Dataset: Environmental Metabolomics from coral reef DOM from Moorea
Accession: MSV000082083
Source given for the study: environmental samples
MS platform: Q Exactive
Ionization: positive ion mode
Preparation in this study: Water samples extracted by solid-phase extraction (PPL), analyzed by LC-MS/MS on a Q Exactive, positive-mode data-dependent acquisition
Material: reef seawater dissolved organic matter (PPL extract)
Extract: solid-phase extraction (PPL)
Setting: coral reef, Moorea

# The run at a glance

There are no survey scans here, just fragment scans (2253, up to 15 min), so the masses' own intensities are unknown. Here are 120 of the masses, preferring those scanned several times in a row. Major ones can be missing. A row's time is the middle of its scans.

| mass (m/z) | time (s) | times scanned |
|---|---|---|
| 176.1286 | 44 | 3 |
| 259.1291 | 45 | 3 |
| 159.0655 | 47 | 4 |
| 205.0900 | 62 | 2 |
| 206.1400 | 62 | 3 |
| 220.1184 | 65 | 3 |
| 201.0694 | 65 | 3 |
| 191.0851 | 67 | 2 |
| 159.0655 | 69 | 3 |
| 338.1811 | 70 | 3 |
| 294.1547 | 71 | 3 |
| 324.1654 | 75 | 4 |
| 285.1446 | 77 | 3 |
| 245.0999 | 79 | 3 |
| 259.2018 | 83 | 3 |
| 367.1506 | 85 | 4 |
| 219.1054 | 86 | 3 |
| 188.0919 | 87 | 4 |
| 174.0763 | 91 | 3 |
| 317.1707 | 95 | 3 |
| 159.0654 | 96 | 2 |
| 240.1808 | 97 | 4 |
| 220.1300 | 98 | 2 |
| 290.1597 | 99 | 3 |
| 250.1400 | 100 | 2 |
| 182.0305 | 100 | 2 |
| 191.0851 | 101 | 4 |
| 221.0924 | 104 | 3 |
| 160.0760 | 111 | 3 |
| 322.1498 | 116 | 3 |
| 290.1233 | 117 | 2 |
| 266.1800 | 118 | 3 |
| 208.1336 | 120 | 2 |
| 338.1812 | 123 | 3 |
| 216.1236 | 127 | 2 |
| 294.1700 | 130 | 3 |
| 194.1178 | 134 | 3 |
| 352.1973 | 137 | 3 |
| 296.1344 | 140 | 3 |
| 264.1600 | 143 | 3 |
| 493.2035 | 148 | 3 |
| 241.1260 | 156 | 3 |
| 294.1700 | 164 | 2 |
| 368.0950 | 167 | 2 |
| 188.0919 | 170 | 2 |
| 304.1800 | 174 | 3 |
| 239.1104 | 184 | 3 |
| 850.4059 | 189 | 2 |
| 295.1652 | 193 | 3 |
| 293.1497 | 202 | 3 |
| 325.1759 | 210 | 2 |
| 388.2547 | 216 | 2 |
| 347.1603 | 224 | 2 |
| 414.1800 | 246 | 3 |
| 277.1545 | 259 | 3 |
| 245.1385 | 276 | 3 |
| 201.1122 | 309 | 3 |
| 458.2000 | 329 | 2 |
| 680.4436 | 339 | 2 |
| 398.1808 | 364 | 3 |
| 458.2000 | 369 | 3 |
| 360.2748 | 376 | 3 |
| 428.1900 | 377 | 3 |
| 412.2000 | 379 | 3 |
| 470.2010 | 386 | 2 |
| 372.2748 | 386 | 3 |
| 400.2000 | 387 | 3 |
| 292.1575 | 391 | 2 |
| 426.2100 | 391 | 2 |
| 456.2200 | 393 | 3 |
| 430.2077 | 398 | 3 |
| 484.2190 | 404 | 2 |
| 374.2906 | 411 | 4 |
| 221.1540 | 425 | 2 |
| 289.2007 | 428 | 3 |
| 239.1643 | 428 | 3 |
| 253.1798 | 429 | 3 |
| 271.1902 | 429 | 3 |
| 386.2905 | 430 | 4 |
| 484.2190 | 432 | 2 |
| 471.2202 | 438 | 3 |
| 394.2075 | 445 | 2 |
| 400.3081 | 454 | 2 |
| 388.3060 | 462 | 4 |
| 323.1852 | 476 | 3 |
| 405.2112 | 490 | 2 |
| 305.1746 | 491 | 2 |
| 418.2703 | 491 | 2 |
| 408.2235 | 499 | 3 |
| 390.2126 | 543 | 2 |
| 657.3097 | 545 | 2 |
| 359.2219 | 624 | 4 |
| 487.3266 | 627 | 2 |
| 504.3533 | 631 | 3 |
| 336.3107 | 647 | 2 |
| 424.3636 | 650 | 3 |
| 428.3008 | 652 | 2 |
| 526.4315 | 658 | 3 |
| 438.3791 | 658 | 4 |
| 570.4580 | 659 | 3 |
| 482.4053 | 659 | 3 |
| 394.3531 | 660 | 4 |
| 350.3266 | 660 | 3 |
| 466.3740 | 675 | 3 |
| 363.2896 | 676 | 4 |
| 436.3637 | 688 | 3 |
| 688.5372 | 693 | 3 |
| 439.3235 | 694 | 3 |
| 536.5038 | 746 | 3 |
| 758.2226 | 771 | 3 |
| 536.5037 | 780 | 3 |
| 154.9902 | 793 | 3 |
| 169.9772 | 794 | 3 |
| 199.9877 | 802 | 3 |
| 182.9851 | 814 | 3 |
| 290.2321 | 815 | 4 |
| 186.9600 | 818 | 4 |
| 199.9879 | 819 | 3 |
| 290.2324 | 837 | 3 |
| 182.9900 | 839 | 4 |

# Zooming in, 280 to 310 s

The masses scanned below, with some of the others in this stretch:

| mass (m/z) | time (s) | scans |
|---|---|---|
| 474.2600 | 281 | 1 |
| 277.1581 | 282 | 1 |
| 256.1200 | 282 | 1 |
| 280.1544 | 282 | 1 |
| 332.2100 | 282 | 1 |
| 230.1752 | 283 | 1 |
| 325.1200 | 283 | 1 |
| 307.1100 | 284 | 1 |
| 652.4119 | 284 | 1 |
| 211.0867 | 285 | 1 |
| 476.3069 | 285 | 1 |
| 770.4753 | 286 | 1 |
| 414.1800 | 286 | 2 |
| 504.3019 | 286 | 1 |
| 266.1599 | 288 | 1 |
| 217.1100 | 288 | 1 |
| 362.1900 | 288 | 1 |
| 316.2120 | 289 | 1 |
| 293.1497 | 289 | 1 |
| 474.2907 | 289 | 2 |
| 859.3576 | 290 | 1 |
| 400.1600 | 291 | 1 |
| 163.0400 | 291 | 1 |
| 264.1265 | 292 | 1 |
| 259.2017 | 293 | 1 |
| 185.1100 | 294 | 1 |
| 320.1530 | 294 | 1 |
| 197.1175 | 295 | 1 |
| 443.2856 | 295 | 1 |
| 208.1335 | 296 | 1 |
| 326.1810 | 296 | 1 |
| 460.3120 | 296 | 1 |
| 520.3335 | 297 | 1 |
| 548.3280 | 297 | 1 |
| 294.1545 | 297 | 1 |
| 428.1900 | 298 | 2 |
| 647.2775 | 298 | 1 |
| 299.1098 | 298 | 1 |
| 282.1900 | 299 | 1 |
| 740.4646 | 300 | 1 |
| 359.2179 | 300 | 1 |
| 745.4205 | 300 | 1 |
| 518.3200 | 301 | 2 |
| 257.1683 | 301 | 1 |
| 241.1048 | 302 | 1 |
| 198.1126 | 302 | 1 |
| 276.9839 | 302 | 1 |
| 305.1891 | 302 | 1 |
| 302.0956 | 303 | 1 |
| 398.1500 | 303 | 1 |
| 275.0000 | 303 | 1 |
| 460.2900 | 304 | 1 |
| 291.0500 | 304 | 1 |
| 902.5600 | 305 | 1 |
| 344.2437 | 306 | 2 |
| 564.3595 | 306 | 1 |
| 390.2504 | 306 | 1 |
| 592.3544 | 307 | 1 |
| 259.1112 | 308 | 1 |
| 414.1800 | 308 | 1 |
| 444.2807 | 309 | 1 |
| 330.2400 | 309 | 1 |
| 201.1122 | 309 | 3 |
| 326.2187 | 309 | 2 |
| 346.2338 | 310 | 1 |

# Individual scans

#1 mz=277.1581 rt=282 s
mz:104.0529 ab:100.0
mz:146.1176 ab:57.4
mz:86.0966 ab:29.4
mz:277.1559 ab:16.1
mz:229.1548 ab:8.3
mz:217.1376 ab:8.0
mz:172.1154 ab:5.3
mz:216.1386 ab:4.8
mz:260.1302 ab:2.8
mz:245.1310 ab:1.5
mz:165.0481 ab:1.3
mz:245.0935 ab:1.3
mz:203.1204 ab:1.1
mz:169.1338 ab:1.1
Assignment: Ion C12H25N2O3S+, likely [M+H]+ of C12H24N2O3S; structure open. (p = 0.99).
Peaks:
86.0966 = C5H12N+
104.0529 = C4H10NS+
146.1176 = C7H16NO2+
172.1154 = C9H18NS+
217.1376 = C10H21N2OS+ loss of C2H4O2
229.1548 = C11H21N2O3+ loss of CH4S
277.1559 = C12H25N2O3S+ (precursor)

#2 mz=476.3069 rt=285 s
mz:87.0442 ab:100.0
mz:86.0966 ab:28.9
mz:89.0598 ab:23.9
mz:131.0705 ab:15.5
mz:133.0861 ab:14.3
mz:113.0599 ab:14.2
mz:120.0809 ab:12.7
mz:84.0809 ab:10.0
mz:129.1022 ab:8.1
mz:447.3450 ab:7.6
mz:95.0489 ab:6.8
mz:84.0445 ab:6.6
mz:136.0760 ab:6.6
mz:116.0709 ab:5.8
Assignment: Ion formula C20H46NO11+; adduct and structure open. (p = 0.96).
Peaks:
87.0442 = C4H7O2+
89.0598 = C4H9O2+
95.0489 = C6H7O+
113.0599 = C6H9O2+
131.0705 = C6H11O3+
133.0861 = C6H13O3+

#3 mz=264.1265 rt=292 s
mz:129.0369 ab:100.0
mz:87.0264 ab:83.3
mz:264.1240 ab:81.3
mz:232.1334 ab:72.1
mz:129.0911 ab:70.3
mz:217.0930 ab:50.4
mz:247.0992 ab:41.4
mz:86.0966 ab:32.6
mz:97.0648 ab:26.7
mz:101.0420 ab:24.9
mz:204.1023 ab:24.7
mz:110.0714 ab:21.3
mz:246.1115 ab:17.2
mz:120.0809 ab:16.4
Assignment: Ion formula probably C11H22NO4S+. (p = 0.84).
Peaks:
86.0966 = C5H12N+
87.0264 = C4H7S+
97.0648 = C6H9O+
101.0420 = C5H9S+
120.0809 = C8H10N+
129.0369 = C6H9OS+
129.0911 = C7H13O2+
247.0992 = C11H19O4S+ loss of NH3
264.1240 = C11H22NO4S+ (precursor)

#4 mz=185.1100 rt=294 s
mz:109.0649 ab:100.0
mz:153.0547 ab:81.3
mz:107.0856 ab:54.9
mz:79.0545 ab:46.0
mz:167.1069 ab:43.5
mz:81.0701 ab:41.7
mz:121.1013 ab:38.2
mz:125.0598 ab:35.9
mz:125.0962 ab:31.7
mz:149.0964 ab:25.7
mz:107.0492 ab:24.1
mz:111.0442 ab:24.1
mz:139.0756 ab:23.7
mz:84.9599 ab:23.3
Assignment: By mass alone: 121.1013 C9H13+, 107.0856 C8H11+, 81.0701 C6H9+, 79.0545 C6H7+.

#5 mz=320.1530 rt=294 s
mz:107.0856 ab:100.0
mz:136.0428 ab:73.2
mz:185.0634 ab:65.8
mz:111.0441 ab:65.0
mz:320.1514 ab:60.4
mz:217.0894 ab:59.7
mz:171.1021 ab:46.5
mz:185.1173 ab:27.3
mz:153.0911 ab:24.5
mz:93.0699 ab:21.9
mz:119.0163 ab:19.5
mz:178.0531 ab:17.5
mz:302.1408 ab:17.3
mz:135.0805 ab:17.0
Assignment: Ion C14H26NO5S+, likely [M+H]+ of C14H25NO5S; structure open. (p = 0.86).
Peaks:
93.0699 = C7H9+
107.0856 = C8H11+
111.0441 = C6H7O2+
119.0163 = C4H7O2S+
135.0805 = C9H11O+
136.0428 = C4H10NO2S+
153.0911 = C9H13O2+
171.1021 = C9H15O3+
178.0531 = C6H12NO3S+
185.0634 = C9H13O2S+
185.1173 = C10H17O3+
217.0894 = C10H17O3S+
320.1514 = C14H26NO5S+ (precursor)

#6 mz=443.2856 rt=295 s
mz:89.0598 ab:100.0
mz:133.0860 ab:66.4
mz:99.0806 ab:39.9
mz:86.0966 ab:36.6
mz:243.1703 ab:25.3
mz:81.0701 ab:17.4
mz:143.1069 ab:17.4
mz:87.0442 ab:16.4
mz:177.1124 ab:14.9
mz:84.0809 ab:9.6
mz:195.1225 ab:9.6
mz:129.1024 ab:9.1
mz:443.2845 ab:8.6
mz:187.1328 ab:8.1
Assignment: By mass alone: 143.1069 C8H15O2+, 133.0860 C6H13O3+, 129.1024 C6H13N2O+, 99.0806 C6H11O+, 89.0598 C4H9O2+, 87.0442 C4H7O2+, 86.0966 C5H12N+, 84.0809 C5H10N+, 81.0701 C6H9+. Possible markers: 133.0860 (polyethylene glycol unit), 89.0598 (polyethylene glycol unit), 86.0966 (leucine or isoleucine immonium).

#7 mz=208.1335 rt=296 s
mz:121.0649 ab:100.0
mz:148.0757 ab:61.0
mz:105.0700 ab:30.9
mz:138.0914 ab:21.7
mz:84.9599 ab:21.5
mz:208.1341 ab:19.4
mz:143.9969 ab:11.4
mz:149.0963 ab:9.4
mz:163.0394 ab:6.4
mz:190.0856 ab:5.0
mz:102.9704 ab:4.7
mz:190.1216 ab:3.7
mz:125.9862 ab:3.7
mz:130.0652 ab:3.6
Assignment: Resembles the [M+H]+ spectrum of 3-hydroxybutyroyl tyramine (CC(O)CC(=O)NCCc1ccc(O)cc1, m/z 224.1281); the precursor differs by -O. Likely C12H17NO2, observed as [M+H]+. The formula is firmer than the structure.
Peaks:
105.0700 = C8H9+
121.0649 = C8H9O+ loss of C4H9NO
130.0652 = C9H8N+
138.0914 = C8H12NO+ loss of C4H6O
148.0757 = C9H10NO+ loss of C3H8O
208.1341 = C12H18NO2+ (precursor)

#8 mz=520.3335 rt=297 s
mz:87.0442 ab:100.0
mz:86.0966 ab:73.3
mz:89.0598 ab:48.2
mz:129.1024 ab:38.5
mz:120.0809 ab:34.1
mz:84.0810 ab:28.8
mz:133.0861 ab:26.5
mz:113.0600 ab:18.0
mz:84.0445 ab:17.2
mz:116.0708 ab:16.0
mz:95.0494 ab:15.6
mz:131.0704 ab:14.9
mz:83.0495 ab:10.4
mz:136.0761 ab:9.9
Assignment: Ion formula probably C22H50NO12+. (p = 0.78). Likely class: Organooxygen compounds.
Peaks:
83.0495 = C5H7O+
87.0442 = C4H7O2+
89.0598 = C4H9O2+
95.0494 = C6H7O+
113.0600 = C6H9O2+
131.0704 = C6H11O3+
133.0861 = C6H13O3+

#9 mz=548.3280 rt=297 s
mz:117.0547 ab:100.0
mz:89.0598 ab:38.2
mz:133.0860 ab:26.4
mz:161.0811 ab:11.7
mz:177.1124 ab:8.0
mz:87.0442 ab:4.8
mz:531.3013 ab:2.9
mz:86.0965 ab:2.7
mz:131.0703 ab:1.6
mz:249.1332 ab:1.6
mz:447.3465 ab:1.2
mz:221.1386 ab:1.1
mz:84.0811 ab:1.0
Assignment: [M+NH4]+ of C23H46O13, probably COC(=O)COCCOCCOCCOCCOCCOCCOCCOCCOCCOCCO. (p = 0.73). Likely class: Carboxylic acids and derivatives.
Candidates for C23H46O13 [M+NH4]+, with the chance of each:
COC(=O)COCCOCCOCCOCCOCCOCCOCCOCCOCCOCCO: 0.73
O=C(O)CCOCCOCCOCCOCCOCCOCCOCCOCCOCCOCCO: 0.04
something else: 0.23
Peaks:
87.0442 = C4H7O2+
89.0598 = C4H9O2+ from *CCOCCO
117.0547 = C5H9O3+
133.0860 = C6H13O3+ from *CCOCCOCCO
161.0811 = C7H13O4+
177.1124 = C8H17O4+ from *CCOCCOCCOCCO

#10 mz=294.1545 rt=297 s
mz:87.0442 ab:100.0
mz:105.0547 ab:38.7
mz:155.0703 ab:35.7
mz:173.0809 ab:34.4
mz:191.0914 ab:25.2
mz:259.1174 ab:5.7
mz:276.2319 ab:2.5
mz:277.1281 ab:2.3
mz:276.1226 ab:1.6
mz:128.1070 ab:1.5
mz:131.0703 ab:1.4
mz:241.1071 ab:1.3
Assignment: Tentatively 3R-[3R-(3R-Hydroxybutyryloxy)-butyryloxy)buteric acid, CC(O)CC(=O)OC(C)CC(=O)OC(C)CC(=O)O (C12H20O7, [M+NH4]+). (p = 0.70).
Candidates for C12H20O7 [M+NH4]+, with the chance of each:
3R-[3R-(3R-Hydroxybutyryloxy)-butyryloxy)buteric acid, CC(O)CC(=O)OC(C)CC(=O)OC(C)CC(=O)O: 0.70
something else: 0.30
Peaks:
87.0442 = C4H7O2+
105.0547 = C4H9O3+
155.0703 = C8H11O3+
173.0809 = C8H13O4+
191.0914 = C8H15O5+
259.1174 = C12H19O6+ loss of H2O + NH3

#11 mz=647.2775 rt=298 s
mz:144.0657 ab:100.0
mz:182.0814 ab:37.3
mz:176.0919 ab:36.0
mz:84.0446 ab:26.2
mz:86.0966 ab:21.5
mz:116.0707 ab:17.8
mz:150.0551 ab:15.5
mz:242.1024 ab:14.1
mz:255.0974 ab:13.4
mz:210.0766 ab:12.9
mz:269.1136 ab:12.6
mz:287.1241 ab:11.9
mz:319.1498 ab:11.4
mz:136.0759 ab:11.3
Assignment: Ranked ion formulas (unconfirmed): C27H43N4O14+, score 0.69. Top candidate: [M+H]+ of C27H42N4O14. Under C27H43N4O14+: fragments: 319.1498 C13H23N2O7+, 287.1241 C12H19N2O6+, 269.1136 C12H17N2O5+, 255.0974 C11H15N2O5+, 242.1024 C11H16NO5+, 210.0766 C10H12NO4+, 182.0814 C9H12NO3+, 176.0919 C7H14NO4+, 150.0551 C8H8NO2+, 144.0657 C6H10NO3+, 136.0759 C8H10NO+, 116.0707 C5H10NO2+, 86.0966 C5H12N+, 84.0446 C4H6NO+.

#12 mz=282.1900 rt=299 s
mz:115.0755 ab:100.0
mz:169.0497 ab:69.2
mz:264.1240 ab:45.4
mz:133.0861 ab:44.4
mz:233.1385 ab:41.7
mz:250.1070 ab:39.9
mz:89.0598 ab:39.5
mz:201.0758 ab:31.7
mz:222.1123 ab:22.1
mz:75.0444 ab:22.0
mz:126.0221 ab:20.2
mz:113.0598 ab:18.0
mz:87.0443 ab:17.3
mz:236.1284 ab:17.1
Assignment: By mass alone: 133.0861 C6H13O3+, 89.0598 C4H9O2+, 75.0444 C3H7O2+. Possible markers: 133.0861 (polyethylene glycol unit), 89.0598 (polyethylene glycol unit).

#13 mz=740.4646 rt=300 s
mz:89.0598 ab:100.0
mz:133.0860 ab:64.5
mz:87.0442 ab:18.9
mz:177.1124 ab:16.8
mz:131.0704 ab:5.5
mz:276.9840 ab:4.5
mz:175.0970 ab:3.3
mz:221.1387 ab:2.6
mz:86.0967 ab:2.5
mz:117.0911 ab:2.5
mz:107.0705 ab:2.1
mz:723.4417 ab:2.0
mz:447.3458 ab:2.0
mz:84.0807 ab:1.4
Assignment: [M+NH4]+ of C32H66O17, probably HO-PEG16-OH, OCCOCCOCCOCCOCCOCCOCCOCCOCCOCCOCCOCCOCCOCCOCCOCCO. (p = 0.83).
Candidates for C32H66O17 [M+NH4]+, with the chance of each:
HO-PEG16-OH, OCCOCCOCCOCCOCCOCCOCCOCCOCCOCCOCCOCCOCCOCCOCCOCCO: 0.83
something else: 0.17
Peaks:
87.0442 = C4H7O2+
89.0598 = C4H9O2+ from *CCOCCO
131.0704 = C6H11O3+
133.0860 = C6H13O3+ from *CCOCCOCCO
177.1124 = C8H17O4+ from *CCOCCOCCOCCO

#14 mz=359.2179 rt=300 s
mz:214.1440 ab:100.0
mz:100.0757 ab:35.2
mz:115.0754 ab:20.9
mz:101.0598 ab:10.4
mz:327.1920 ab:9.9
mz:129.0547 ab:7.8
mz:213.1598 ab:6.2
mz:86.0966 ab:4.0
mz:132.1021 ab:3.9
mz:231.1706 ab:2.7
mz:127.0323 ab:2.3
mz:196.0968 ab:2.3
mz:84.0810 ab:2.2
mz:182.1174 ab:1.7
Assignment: Ion C17H31N2O6+, likely [M+H]+ of C17H30N2O6; structure open. (p = 0.85).
Peaks:
86.0966 = C5H12N+
100.0757 = C5H10NO+
101.0598 = C5H9O2+
115.0754 = C6H11O2+
129.0547 = C6H9O3+
213.1598 = C11H21N2O2+
214.1440 = C11H20NO3+
327.1920 = C16H27N2O5+ loss of CH4O

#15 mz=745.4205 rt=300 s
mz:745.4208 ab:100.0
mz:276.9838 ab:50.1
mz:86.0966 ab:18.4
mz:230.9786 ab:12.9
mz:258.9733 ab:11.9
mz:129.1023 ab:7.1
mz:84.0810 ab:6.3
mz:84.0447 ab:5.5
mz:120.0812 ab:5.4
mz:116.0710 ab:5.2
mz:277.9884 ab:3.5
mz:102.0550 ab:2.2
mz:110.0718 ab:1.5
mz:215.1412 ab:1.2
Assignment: Elutes with scan 13, and together they fit one molecule, C32H66O17, as [M+NH4]+ there and [M+Na]+ here. From this scan alone: By mass alone: 129.1023 C6H13N2O+, 120.0812 C8H10N+, 116.0710 C5H10NO2+, 86.0966 C5H12N+, 84.0810 C5H10N+, 84.0447 C4H6NO+. Possible markers: 86.0966 (leucine or isoleucine immonium).

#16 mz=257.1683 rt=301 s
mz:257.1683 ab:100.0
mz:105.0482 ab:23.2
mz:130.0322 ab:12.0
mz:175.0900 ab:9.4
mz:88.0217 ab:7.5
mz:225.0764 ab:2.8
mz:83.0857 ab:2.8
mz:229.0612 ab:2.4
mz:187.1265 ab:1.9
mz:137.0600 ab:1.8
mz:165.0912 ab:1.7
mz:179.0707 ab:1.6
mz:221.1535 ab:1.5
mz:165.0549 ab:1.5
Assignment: Ranked ion formulas (unconfirmed): C13H25N2OS+, score 0.55. Top candidate: [M+H]+ of C13H24N2OS. Under C13H25N2OS+: assigned ions: 187.1265 C9H19N2S+, 175.0900 C7H15N2OS+, 130.0322 C5H8NOS+, 105.0482 C3H9N2S+, 88.0217 C3H6NS+, 83.0857 C6H11+.

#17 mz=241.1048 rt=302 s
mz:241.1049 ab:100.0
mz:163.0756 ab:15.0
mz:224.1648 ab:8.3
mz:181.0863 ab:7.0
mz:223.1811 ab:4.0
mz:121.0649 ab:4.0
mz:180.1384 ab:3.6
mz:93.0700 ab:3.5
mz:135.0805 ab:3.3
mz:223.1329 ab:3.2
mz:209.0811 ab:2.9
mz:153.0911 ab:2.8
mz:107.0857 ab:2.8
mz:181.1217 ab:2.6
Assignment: Ion C10H18NaO5+, likely [M+Na]+ of C10H18O5; structure open. (p = 0.80).
Peaks:
93.0700 = C7H9+
107.0857 = C8H11+
121.0649 = C8H9O+
135.0805 = C9H11O+
153.0911 = C9H13O2+
163.0756 = C10H11O2+
181.0863 = C10H13O3+
241.1049 = C10H18NaO5+ (precursor)

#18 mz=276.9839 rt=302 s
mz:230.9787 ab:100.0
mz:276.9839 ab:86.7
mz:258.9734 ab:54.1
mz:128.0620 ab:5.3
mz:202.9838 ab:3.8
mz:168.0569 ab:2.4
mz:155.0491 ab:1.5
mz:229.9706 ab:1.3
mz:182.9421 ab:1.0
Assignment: Reads as inorganic or metal-containing ion. (p = 0.80)

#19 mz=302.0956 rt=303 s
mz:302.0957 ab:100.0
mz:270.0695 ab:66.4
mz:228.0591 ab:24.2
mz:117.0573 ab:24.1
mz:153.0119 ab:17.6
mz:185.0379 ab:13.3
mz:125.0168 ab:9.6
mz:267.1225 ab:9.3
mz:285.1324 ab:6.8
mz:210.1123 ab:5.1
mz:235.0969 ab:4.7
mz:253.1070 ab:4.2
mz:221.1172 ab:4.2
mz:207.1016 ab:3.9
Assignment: Ion C15H16N3O2S+, likely [M+H]+ of C15H15N3O2S; structure open. This scan alone may not settle the call. (p = 0.88).
Peaks:
117.0573 = C8H7N+•
125.0168 = C5H5N2S+
153.0119 = C6H5N2OS+
185.0379 = C7H9N2O2S+
228.0591 = C12H10N3S+ loss of C3H6O2
270.0695 = C14H12N3OS+ loss of CH4O
302.0957 = C15H16N3O2S+ (precursor)

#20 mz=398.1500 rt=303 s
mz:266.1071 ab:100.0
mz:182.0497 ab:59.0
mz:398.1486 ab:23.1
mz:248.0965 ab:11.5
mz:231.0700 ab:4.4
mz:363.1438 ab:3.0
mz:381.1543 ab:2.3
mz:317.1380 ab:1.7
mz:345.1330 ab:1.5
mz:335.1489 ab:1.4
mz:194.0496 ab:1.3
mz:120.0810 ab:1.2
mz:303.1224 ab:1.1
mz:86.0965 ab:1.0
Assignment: Tentatively 2-Methylthioribosyl-trans-zeatin, CSc1nc(NCC=C(C)CO)c2ncn(C3OC(CO)C(O)C3O)c2n1 or a related isomer (C16H23N5O5S, [M+H]+). (p = 0.51).
Candidates for C16H23N5O5S [M+H]+, with the chance of each:
2-Methylthioribosyl-trans-zeatin, CSc1nc(NCC=C(C)CO)c2ncn(C3OC(CO)C(O)C3O)c2n1: 0.27
something else: 0.73
Peaks:
182.0497 = C6H8N5S+
231.0700 = C11H11N4S+
248.0965 = C11H14N5S+
266.1071 = C11H16N5OS+
398.1486 = C16H24N5O5S+ (precursor)

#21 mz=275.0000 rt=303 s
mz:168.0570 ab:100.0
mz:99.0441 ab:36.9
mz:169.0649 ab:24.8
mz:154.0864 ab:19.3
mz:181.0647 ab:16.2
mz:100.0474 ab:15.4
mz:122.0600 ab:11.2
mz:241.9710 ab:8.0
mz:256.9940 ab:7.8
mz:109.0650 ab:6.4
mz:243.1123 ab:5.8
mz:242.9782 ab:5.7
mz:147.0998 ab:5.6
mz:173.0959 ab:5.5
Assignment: No annotation.

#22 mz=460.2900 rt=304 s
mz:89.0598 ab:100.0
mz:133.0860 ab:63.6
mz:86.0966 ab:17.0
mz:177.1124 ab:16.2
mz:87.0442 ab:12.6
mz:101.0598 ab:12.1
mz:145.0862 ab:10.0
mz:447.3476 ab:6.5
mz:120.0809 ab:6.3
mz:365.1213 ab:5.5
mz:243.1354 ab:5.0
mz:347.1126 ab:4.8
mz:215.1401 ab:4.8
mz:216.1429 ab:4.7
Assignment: By mass alone: 145.0862 C7H13O3+, 133.0860 C6H13O3+, 120.0809 C8H10N+, 101.0598 C5H9O2+, 89.0598 C4H9O2+, 87.0442 C4H7O2+, 86.0966 C5H12N+. Possible markers: 133.0860 (polyethylene glycol unit), 89.0598 (polyethylene glycol unit), 86.0966 (leucine or isoleucine immonium). Ranked ion formulas (unconfirmed): C23H42NO8+, score 0.41.

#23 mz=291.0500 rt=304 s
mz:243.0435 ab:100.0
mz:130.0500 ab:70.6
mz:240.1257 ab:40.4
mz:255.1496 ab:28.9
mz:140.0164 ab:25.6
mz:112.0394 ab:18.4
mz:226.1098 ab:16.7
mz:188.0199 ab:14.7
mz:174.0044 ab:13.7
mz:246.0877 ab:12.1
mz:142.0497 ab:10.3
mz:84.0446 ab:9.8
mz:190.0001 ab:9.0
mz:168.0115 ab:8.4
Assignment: By mass alone: 142.0497 C6H8NO3+, 130.0500 C5H8NO3+, 112.0394 C5H6NO2+, 84.0446 C4H6NO+.

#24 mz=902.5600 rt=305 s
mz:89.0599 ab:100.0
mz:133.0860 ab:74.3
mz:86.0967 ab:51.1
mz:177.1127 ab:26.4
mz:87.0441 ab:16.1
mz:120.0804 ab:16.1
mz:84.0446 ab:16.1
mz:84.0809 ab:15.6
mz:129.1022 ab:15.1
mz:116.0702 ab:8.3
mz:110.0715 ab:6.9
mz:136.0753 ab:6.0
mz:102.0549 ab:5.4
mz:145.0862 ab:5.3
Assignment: By mass alone: 145.0862 C7H13O3+, 133.0860 C6H13O3+, 129.1022 C6H13N2O+, 120.0804 C8H10N+, 116.0702 C5H10NO2+, 110.0715 C5H8N3+, 102.0549 C4H8NO2+, 89.0599 C4H9O2+, 87.0441 C4H7O2+, 86.0967 C5H12N+, 84.0809 C5H10N+, 84.0446 C4H6NO+. Possible markers: 133.0860 (polyethylene glycol unit), 120.0804 (phenylalanine immonium), 89.0599 (polyethylene glycol unit).

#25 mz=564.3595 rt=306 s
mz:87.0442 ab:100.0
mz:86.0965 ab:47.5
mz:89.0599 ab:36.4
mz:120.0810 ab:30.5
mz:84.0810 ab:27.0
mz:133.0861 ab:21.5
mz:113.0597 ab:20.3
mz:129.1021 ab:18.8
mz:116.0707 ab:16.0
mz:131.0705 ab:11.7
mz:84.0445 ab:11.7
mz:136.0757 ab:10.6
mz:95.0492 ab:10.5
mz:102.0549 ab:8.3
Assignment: Ion formula C24H54NO13+; adduct and structure open. This scan alone may not settle the call. (p = 0.96).
Peaks:
87.0442 = C4H7O2+
89.0599 = C4H9O2+
95.0492 = C6H7O+
113.0597 = C6H9O2+
131.0705 = C6H11O3+
133.0861 = C6H13O3+

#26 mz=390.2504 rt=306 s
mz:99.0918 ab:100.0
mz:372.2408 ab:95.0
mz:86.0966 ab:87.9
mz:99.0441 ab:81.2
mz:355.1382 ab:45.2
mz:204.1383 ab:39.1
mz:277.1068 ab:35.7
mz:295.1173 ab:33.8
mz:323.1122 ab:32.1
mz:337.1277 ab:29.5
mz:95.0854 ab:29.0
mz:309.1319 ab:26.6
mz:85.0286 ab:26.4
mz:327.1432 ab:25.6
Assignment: Ion C20H32N5O3+, likely [M+H]+ of C20H31N5O3; structure open. (p = 0.92).
Candidates for C20H31N5O3 [M+H]+, with the chance of each:
Bacithrocin A 1, CC(C)CC(=O)NC(Cc1ccccc1)C(=O)NC(C=O)CCCNC(=N)N: 0.20
CC(C)CC(NC(=O)Cc1ccccc1)C(=O)NC(C=O)CCCN=C(N)N: 0.13
something else: 0.67
Peaks:
85.0286 = C4H5O2+
86.0966 = C5H12N+
95.0854 = C7H11+
99.0441 = C5H7O2+
99.0918 = C5H11N2+
204.1383 = C13H18NO+
372.2408 = C20H30N5O2+ loss of H2O

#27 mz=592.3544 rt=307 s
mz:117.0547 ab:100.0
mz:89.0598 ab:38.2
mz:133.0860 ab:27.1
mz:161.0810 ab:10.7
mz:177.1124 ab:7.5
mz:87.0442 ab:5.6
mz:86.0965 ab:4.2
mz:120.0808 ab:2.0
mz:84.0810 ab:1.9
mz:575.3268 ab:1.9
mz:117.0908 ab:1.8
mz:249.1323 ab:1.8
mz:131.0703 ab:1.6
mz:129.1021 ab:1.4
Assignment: [M+NH4]+ of C25H50O14, probably COC(=O)COCCOCCOCCOCCOCCOCCOCCOCCOCCOCCOCCO. (p = 0.74). Likely class: Carboxylic acids and derivatives.
Candidates for C25H50O14 [M+NH4]+, with the chance of each:
COC(=O)COCCOCCOCCOCCOCCOCCOCCOCCOCCOCCOCCO: 0.74
something else: 0.26
Peaks:
87.0442 = C4H7O2+
89.0598 = C4H9O2+ from *CCOCCO
117.0547 = C5H9O3+
133.0860 = C6H13O3+ from *CCOCCOCCO
161.0810 = C7H13O4+
177.1124 = C8H17O4+ from *CCOCCOCCOCCO

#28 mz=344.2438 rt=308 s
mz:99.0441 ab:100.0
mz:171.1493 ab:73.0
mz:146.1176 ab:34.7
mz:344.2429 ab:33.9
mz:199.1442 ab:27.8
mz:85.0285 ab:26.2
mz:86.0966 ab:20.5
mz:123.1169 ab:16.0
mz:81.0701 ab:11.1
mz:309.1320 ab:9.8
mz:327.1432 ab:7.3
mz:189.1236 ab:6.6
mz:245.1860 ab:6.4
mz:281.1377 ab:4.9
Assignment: Ion formula probably C18H34NO5+. This scan alone may not settle the call. (p = 0.87).
Peaks:
81.0701 = C6H9+
85.0285 = C4H5O2+
86.0966 = C5H12N+
99.0441 = C5H7O2+
123.1169 = C9H15+
146.1176 = C7H16NO2+
344.2429 = C18H34NO5+ (precursor)

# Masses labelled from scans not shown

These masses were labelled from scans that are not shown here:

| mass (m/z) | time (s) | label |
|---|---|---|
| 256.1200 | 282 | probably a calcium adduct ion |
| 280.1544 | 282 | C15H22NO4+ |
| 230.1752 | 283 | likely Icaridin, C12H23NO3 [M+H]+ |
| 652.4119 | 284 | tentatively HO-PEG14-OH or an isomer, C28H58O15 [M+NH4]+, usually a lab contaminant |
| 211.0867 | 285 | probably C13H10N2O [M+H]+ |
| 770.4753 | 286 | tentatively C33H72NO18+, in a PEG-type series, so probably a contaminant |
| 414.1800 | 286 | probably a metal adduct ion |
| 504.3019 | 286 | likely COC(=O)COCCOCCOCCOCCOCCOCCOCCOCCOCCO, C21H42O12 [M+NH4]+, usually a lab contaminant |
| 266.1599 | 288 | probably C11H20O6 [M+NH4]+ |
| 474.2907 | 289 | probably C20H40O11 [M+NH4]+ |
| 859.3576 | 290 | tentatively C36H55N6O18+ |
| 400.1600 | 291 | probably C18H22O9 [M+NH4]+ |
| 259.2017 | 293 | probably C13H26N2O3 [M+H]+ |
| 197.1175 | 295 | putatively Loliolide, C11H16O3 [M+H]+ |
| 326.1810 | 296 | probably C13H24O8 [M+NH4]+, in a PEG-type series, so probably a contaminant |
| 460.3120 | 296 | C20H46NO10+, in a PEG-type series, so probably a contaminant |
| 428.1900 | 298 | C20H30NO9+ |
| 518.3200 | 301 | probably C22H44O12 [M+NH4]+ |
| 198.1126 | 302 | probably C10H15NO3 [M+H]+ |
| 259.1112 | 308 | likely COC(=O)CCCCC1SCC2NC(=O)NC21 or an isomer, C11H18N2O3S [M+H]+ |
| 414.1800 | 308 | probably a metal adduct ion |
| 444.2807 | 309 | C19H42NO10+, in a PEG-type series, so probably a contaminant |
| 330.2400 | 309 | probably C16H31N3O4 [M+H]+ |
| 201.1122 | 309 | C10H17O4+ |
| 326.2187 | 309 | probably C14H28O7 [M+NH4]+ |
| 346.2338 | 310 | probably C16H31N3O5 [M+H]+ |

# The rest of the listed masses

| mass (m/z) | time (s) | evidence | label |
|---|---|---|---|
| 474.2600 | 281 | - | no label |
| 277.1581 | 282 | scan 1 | probably C12H24N2O3S [M+H]+ |
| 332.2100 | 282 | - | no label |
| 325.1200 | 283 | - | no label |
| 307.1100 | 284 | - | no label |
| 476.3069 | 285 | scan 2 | C20H46NO11+, in a PEG-type series, so probably a contaminant |
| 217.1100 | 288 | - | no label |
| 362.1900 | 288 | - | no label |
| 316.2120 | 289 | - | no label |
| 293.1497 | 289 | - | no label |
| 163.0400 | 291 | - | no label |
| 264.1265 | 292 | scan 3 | tentatively C11H22NO4S+ |
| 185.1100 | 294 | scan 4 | no label |
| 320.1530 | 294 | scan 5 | probably C14H25NO5S [M+H]+ |
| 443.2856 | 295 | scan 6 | no label |
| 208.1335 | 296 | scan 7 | probably C12H17NO2 [M+H]+ |
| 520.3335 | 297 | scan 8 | tentatively C22H50NO12+, in a PEG-type series, so probably a contaminant |
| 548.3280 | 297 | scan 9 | likely COC(=O)COCCOCCOCCOCCOCCOCCOCCOCCOCCOCCO, C23H46O13 [M+NH4]+, usually a lab contaminant |
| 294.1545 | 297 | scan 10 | tentatively 3R-[3R-(3R-Hydroxybutyryloxy)-butyryloxy)buteric acid, C12H20O7 [M+NH4]+ |
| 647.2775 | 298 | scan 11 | no label |
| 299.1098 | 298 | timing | probably [M+Na]+ of the molecule that gives 294.1545 (C12H20O7) |
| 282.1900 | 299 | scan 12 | no label |
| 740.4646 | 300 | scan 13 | likely HO-PEG16-OH, C32H66O17 [M+NH4]+, usually a lab contaminant |
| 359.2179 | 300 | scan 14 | probably C17H30N2O6 [M+H]+ |
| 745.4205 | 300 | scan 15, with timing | probably [M+Na]+ of the molecule that gives 740.4646 (likely HO-PEG16-OH), usually a lab contaminant |
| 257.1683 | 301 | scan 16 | no label |
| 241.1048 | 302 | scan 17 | probably C10H18O5 [M+Na]+ |
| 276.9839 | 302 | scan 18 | probably an inorganic or metal-containing ion |
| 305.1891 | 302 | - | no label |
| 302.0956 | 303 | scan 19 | probably C15H15N3O2S [M+H]+ |
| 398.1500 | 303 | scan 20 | tentatively 2-Methylthioribosyl-trans-zeatin or an isomer, C16H23N5O5S [M+H]+ |
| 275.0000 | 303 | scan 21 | no label |
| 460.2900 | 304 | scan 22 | no label |
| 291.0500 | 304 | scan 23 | no label |
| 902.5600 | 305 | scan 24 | no label |
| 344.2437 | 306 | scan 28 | tentatively C18H34NO5+ |
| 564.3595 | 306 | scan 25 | probably C24H54NO13+, in a PEG-type series, so probably a contaminant |
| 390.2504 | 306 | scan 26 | probably C20H31N5O3 [M+H]+ |
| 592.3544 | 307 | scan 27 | likely COC(=O)COCCOCCOCCOCCOCCOCCOCCOCCOCCOCCOCCO, C25H50O14 [M+NH4]+, usually a lab contaminant |

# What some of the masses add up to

- At 297 s, 2 masses probably come from one molecule, tentatively 3R-[3R-(3R-Hydroxybutyryloxy)-butyryloxy)buteric acid (C12H20O7): 294.1545 [M+NH4]+ and 299.1098 [M+Na]+.
- At 300 s, 2 masses probably come from one molecule, likely HO-PEG16-OH (C32H66O17), usually a lab contaminant: 740.4646 [M+NH4]+ and 745.4205 [M+Na]+.